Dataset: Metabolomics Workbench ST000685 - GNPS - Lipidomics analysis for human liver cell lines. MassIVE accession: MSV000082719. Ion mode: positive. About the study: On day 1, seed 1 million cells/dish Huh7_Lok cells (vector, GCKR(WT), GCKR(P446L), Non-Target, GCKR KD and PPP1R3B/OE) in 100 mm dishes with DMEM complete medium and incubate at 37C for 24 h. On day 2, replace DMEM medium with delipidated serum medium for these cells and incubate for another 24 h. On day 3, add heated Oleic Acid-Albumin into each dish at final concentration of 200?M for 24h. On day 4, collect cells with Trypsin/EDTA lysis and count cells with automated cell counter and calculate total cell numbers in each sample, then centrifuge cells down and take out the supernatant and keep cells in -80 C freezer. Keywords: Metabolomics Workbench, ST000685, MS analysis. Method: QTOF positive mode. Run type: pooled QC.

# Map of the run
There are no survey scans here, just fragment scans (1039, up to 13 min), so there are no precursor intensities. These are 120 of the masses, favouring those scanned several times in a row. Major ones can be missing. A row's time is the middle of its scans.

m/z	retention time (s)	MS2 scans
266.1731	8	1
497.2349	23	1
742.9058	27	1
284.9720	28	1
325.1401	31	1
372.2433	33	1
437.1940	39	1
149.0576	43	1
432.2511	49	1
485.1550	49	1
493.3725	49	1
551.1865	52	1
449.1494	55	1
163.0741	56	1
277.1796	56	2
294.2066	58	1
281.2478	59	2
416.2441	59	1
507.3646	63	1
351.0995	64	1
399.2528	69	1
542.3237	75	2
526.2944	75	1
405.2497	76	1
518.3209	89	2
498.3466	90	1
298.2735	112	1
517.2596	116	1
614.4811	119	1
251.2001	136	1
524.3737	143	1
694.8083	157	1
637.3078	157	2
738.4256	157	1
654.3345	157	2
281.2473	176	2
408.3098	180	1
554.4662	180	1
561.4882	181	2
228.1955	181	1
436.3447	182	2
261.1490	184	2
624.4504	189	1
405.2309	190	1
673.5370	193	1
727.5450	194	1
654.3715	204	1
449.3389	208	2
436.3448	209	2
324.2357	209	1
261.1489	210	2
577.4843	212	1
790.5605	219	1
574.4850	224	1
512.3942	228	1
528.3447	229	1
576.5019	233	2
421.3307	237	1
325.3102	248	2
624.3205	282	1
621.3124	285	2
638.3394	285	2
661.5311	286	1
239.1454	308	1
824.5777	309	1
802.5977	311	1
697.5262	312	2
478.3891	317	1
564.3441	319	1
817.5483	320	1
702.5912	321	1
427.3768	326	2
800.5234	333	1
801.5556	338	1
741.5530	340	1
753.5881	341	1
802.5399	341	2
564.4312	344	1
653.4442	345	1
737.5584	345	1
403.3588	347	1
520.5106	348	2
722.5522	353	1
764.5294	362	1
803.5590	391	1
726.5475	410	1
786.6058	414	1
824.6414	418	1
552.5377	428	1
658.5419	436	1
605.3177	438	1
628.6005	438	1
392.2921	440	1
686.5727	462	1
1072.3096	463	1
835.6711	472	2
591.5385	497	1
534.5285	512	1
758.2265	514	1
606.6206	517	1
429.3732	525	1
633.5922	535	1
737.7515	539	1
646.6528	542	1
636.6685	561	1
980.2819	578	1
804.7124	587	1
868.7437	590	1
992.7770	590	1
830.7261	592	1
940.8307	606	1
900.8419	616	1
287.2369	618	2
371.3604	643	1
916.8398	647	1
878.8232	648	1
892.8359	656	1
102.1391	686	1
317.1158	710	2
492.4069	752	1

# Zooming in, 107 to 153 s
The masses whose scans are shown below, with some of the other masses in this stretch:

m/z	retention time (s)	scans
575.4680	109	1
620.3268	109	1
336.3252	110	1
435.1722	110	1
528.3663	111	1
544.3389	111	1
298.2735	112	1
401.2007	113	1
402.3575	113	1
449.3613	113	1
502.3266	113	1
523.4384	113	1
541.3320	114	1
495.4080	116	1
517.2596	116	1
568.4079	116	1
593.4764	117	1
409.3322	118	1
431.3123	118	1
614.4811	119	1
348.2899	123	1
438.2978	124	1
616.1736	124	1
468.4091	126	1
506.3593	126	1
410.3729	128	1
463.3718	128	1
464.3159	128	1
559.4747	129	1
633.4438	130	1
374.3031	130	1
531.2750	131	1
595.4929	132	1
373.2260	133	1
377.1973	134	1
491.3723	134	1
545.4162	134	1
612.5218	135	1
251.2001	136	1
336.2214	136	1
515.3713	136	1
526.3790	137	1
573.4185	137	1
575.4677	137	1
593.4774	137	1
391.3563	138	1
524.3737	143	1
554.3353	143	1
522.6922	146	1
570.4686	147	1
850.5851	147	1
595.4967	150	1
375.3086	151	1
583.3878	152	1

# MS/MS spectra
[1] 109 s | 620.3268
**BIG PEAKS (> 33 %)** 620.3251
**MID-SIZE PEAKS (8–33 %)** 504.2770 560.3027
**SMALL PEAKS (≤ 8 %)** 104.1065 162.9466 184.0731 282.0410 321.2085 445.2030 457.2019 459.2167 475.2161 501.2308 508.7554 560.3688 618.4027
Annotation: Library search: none. Candidate ion formulas, none certain: C36H46NO8+ 0.08. Precursor loses C2H4O2 to 560.3027. Fragments with one fitting formula: 104.1065 C5H14NO+.

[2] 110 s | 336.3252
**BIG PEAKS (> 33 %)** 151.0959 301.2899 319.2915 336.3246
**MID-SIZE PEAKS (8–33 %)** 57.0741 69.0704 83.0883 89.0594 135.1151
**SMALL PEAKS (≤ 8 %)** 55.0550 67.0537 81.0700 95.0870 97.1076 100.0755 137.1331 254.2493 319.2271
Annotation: Ion formula probably C22H42NO+. This scan alone may not settle the call.

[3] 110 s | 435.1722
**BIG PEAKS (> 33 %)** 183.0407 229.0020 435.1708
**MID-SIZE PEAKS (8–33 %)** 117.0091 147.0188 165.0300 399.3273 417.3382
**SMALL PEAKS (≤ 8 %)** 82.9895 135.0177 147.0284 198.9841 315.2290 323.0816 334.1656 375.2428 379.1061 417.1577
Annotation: Ion C19H33O7P2+, likely [M+H]+ of C19H32O7P2; structure open. Confidence 0.91.
Fragment ions:
  435.1708 precursor
  417.1577 C19H31O6P2+ (loss of H2O)
  379.1061 C15H25O7P2+ (loss of C4H8)
  323.0816 C12H21O6P2+
  229.0020 C5H11O6P2+
  165.0300 C5H10O4P+
  147.0188 C5H8O3P+
Candidates for C19H32O7P2 [M+H]+, with the chance of each:
  CC(C)(C)c1ccc(OP2OCC(CO)(COP(O)O)CO2)c(C(C)(C)C)c1 (in silico), p=20%
  something else, p=80%

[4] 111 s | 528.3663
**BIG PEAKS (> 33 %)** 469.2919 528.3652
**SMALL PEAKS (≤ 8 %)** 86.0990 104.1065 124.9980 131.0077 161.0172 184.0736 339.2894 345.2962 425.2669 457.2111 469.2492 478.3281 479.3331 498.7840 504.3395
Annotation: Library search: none. No confident formula. Precursor loses C3H9N to 469.2919. Fragments with one fitting formula: 104.1065 C5H14NO+.

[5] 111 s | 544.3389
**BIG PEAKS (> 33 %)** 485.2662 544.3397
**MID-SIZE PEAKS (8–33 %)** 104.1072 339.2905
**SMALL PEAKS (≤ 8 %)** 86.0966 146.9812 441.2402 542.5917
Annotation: Likely the lipid LPC 20:4 (C28H50NO7P, [M+H]+). Confidence 0.87.
Fragment ions:
  544.3397 precursor
  485.2662 C25H42O7P+ (loss of C3H9N)
  339.2905 C21H39O3+
  104.1072 C5H14NO+

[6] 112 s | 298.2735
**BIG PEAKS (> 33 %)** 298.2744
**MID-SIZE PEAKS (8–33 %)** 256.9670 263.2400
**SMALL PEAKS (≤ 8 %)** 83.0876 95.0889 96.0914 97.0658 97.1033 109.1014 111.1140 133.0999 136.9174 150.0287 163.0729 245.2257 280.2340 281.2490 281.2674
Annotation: Ion formula C18H36NO2+; adduct and structure open. This scan alone may not settle the call.

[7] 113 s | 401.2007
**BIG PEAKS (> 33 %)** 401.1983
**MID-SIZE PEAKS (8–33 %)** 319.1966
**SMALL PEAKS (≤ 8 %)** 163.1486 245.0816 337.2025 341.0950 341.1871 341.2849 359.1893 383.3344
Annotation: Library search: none. No confident formula. Precursor loses C2H2O to 359.1893. Fragments with one fitting formula: 163.1486 C12H19+.

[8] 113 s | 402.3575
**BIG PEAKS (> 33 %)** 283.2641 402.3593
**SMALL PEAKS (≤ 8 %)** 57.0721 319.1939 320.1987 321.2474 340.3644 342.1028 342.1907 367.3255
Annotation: Ion formula probably C23H48NO4+. This scan alone may not settle the call. Confidence 0.65.
Fragment ions:
  402.3593 precursor
  283.2641 C18H35O2+

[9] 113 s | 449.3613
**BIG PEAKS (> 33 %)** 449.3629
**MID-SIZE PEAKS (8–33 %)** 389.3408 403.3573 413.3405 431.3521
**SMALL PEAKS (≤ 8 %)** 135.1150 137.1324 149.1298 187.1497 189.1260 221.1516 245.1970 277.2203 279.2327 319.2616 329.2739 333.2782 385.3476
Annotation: Ion formula probably C28H49O4+. This ion alone may not settle the call. Confidence 0.83.
Fragment ions:
  449.3629 precursor
  431.3521 C28H47O3+ (loss of H2O)
  413.3405 C28H45O2+ (loss of 2 H2O)
  403.3573 C27H47O2+ (loss of CH2O2)
  389.3408 C26H45O2+ (loss of C2H4O2)
  385.3476 C27H45O+ (loss of CH2O2 + H2O)
  333.2782 C22H37O2+
  319.2616 C21H35O2+
  279.2327 C18H31O2+
  221.1516 C14H21O2+
  189.1260 C13H17O+
  137.1324 C10H17+
  135.1150 C10H15+

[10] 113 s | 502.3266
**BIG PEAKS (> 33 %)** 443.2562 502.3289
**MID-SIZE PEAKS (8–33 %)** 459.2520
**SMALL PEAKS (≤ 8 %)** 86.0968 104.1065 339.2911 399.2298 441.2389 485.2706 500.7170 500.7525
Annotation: Likely the lipid LPC O-16:1 (C24H50NO6P, [M+Na]+). Confidence 0.83.
Fragment ions:
  502.3289 precursor
  443.2562 C21H41NaO6P+ (loss of C3H9N)
  339.2911 C21H39O3+
  104.1065 C5H14NO+

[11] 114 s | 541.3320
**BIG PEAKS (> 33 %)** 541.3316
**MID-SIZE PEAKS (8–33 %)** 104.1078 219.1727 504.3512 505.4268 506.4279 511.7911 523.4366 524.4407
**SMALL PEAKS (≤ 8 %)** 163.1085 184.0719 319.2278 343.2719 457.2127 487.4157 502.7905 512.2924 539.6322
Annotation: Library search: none. No confident formula. Fragments with one fitting formula: 104.1078 C5H14NO+.

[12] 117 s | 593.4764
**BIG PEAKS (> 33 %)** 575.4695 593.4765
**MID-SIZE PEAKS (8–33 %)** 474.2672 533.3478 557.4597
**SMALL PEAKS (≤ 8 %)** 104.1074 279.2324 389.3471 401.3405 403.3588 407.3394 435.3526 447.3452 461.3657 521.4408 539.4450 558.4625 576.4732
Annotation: Ion formula C36H65O6+; adduct and structure open. Confidence 0.96.
Fragment ions:
  593.4765 precursor
  575.4695 C36H63O5+ (loss of H2O)
  557.4597 C36H61O4+ (loss of 2 H2O)
  539.4450 C36H59O3+ (loss of 3 H2O)
  461.3657 C29H49O4+
  447.3452 C28H47O4+
  407.3394 C22H47O6+
  403.3588 C27H47O2+
  401.3405 C27H45O2+
  279.2324 C18H31O2+

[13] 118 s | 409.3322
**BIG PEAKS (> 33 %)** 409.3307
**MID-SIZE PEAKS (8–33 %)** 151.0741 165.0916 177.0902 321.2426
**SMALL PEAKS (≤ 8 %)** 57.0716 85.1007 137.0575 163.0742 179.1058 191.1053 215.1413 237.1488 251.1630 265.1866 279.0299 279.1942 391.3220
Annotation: Formula only (level 4): ion C25H45O4+; adduct uncertain.
Fragment ions:
  409.3307 precursor
  391.3220 C25H43O3+ (loss of H2O)
  321.2426 C20H33O3+ (loss of C5H12O)
  279.1942 C17H27O3+
  251.1630 C15H23O3+
  237.1488 C14H21O3+
  215.1413 C15H19O+
  191.1053 C12H15O2+
  179.1058 C11H15O2+
  177.0902 C11H13O2+
  165.0916 C10H13O2+
  163.0742 C10H11O2+
  151.0741 C9H11O2+
  85.1007 C6H13+

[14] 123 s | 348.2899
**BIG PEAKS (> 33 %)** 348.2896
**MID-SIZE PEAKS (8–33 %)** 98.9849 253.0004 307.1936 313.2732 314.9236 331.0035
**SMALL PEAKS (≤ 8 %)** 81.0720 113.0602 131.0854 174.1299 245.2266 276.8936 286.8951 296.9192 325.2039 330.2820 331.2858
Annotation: Ion formula probably C22H38NO2+.

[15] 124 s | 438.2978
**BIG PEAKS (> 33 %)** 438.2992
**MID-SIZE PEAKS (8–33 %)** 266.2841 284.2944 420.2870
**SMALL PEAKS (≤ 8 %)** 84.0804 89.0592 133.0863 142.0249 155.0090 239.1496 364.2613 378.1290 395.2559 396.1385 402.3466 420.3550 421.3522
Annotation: Tentative: LPE O-16:1 (C21H44NO6P, [M+H]+). Double-bond position and branching are not determined.
Fragment ions:
  438.2992 precursor
  420.2870 C21H43NO5P+ (loss of H2O)
  364.2613 C18H39NO4P+ (loss of C3H6O2)
  284.2944 C18H38NO+
  266.2841 C18H36N+
  155.0090 C3H8O5P+
  142.0249 C2H9NO4P+
  84.0804 C5H10N+

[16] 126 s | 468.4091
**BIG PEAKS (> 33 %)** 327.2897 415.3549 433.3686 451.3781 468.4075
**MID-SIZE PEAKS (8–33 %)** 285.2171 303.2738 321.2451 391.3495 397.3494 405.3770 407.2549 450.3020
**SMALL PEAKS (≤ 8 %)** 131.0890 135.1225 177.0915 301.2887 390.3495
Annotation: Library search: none. Candidate ion formulas, none certain: C28H54NO4+ 0.55. Top candidate: [M+H]+ of C28H53NO4. Assuming C28H54NO4+: fragment formulas: 451.3781 C28H51O4+, 433.3686 C28H49O3+, 415.3549 C28H47O2+, 397.3494 C28H45O+, 327.2897 C20H39O3+, 177.0915 C11H13O2+. Precursor loses NH3 to 451.3781, H2O + NH3 to 433.3686.

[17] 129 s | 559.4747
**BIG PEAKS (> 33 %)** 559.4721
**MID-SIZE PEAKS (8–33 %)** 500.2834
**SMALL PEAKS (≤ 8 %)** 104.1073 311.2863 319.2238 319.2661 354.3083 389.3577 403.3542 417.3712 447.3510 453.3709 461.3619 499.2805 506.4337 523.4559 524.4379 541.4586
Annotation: Ion formula probably C36H63O4+. This scan alone may not settle the call.

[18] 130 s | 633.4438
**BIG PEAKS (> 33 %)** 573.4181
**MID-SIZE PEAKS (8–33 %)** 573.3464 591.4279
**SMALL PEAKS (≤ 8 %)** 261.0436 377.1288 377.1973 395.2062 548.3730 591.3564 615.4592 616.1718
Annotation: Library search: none. No confident formula. Precursor loses C2H2O to 591.4279, C2H4O2 to 573.4181.

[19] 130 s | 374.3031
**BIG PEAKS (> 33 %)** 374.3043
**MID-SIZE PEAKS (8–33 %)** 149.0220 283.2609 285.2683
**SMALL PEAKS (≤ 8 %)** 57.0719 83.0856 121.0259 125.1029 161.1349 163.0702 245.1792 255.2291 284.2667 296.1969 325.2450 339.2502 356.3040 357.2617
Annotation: Ion formula probably C22H41NNaO2+. This ion alone may not settle the call.

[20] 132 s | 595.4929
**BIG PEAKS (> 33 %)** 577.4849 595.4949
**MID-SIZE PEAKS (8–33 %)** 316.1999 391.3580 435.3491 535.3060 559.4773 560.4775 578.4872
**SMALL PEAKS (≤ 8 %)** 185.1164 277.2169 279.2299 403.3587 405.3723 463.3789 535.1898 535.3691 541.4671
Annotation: Ion C36H67O6+, likely [M+H]+ of C36H66O6; structure open. Confidence 0.85.
Fragment ions:
  595.4949 precursor
  577.4849 C36H65O5+ (loss of H2O)
  463.3789 C29H51O4+
  435.3491 C27H47O4+
  405.3723 C27H49O2+
  403.3587 C27H47O2+
  391.3580 C26H47O2+
  279.2299 C18H31O2+
  277.2169 C18H29O2+
  185.1164 C10H17O3+

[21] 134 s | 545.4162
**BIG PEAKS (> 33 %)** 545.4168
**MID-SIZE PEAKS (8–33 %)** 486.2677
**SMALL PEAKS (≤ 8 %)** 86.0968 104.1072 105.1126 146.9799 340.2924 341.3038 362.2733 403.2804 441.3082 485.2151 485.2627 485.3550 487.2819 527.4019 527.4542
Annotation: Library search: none. No confident formula. Precursor loses H2O to 527.4019. Fragments with one fitting formula: 104.1072 C5H14NO+, 86.0968 C5H12N+.

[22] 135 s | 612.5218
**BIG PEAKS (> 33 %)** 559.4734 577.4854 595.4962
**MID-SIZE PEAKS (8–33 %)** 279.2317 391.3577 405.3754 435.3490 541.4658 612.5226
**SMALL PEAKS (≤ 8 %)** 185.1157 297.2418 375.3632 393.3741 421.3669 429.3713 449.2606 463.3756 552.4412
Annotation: Appears at about the same time as scan 20, and together they fit one molecule, C36H66O6, as [M+H]+ there and [M+NH4]+ here. So this ion is probably C36H70NO6+.
Fragment ions:
  612.5226 precursor
  595.4962 C36H67O6+ (loss of NH3)
  577.4854 C36H65O5+ (loss of H2O + NH3)
  559.4734 C36H63O4+ (loss of 2 H2O + NH3)
  421.3669 C27H49O3+
  405.3754 C27H49O2+
  391.3577 C26H47O2+
  297.2418 C18H33O3+
  279.2317 C18H31O2+

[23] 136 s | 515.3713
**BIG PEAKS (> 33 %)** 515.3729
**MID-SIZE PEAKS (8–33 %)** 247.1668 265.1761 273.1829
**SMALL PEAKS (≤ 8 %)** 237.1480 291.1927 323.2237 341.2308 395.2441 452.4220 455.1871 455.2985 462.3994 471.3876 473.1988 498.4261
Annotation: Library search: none. Candidate ion formulas, none certain: C27H51N2O7+ 0.21.

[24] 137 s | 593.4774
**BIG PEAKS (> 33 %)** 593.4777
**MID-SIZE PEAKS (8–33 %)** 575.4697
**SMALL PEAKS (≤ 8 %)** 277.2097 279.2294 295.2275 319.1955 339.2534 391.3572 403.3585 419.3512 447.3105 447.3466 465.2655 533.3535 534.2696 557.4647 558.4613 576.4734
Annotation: Ion formula probably C36H65O6+. This scan alone may not settle the call. Confidence 0.90.
Fragment ions:
  593.4777 precursor
  575.4697 C36H63O5+ (loss of H2O)
  447.3466 C28H47O4+
  419.3512 C27H47O3+
  403.3585 C27H47O2+
  391.3572 C26H47O2+
  339.2534 C20H35O4+
  295.2275 C18H31O3+
  279.2294 C18H31O2+

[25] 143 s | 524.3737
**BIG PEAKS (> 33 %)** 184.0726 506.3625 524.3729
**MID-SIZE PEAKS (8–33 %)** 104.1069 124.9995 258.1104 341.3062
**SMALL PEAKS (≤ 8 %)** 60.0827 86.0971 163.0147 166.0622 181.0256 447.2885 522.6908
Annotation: LPC 18:0, C26H54NO7P, [M+H]+; lysophosphatidylcholine by its class-specific fragments.
Fragment ions:
  524.3729 precursor
  506.3625 C26H53NO6P+ (loss of H2O)
  447.2885 C23H44O6P+
  341.3062 C21H41O3+
  184.0726 C5H15NO4P+
  166.0622 C5H13NO3P+
  124.9995 C2H6O4P+
  104.1069 C5H14NO+
  86.0971 C5H12N+

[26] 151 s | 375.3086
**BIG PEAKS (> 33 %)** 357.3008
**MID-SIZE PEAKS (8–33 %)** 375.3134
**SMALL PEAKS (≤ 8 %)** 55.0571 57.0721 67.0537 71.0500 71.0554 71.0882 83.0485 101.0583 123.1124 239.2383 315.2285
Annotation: Ion C21H43O5+, likely [M+H]+ of C21H42O5; structure open. Confidence 0.98.
Fragment ions:
  375.3134 precursor
  357.3008 C21H41O4+ (loss of H2O)
  101.0583 C5H9O2+
Candidates for C21H42O5 [M+H]+, with the chance of each:
  [3-hydroxy-2,2-bis(hydroxymethyl)propyl] hexadecanoate, CCCCCCCCCCCCCCCC(=O)OCC(CO)(CO)CO, p=20%
  something else, p=80%

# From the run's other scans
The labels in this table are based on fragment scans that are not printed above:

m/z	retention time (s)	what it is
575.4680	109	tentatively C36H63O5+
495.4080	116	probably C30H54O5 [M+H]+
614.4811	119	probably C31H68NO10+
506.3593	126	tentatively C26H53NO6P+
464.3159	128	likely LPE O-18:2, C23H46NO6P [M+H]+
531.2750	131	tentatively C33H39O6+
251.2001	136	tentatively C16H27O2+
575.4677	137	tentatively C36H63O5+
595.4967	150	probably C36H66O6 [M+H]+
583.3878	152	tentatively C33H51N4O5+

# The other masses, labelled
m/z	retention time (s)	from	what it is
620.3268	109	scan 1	unknown
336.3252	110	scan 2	tentatively C22H42NO+
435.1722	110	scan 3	probably C19H32O7P2 [M+H]+
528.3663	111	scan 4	unknown
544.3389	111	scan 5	likely LPC 20:4, C28H50NO7P [M+H]+
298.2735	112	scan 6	probably C18H36NO2+
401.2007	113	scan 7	unknown
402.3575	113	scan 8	tentatively C23H48NO4+
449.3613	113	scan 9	tentatively C28H49O4+
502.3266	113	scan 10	likely LPC O-16:1, C24H50NO6P [M+Na]+
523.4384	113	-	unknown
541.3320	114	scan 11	unknown
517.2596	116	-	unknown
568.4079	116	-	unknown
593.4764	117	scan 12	C36H65O6+
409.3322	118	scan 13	C25H45O4+
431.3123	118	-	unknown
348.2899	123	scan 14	tentatively C22H38NO2+
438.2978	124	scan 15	tentatively LPE O-16:1 or an isomer, C21H44NO6P [M+H]+
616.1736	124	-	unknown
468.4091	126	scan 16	unknown
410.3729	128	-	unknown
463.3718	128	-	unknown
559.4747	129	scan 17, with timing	probably [M+H-2H2O]+ of the molecule that gives 595.4929 (C36H66O6)
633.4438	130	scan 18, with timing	probably [M+K]+ of the molecule that gives 595.4929 (C36H66O6)
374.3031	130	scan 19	tentatively C22H41NNaO2+
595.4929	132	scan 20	probably C36H66O6 [M+H]+
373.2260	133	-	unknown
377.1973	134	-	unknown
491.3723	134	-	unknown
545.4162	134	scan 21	unknown
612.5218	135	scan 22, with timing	probably [M+NH4]+ of the molecule that gives 595.4929 (C36H66O6)
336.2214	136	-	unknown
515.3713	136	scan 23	unknown
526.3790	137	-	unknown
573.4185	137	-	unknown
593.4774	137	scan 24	tentatively C36H65O6+
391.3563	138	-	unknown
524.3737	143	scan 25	LPC 18:0, C26H54NO7P [M+H]+
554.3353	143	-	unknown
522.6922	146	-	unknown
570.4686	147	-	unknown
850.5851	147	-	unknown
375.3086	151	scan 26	probably C21H42O5 [M+H]+

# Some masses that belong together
- At 132 s, 4 masses probably come from one molecule, C36H66O6: 595.4929 [M+H]+, 612.5218 [M+NH4]+, 633.4438 [M+K]+ and 559.4747 [M+H-2H2O]+.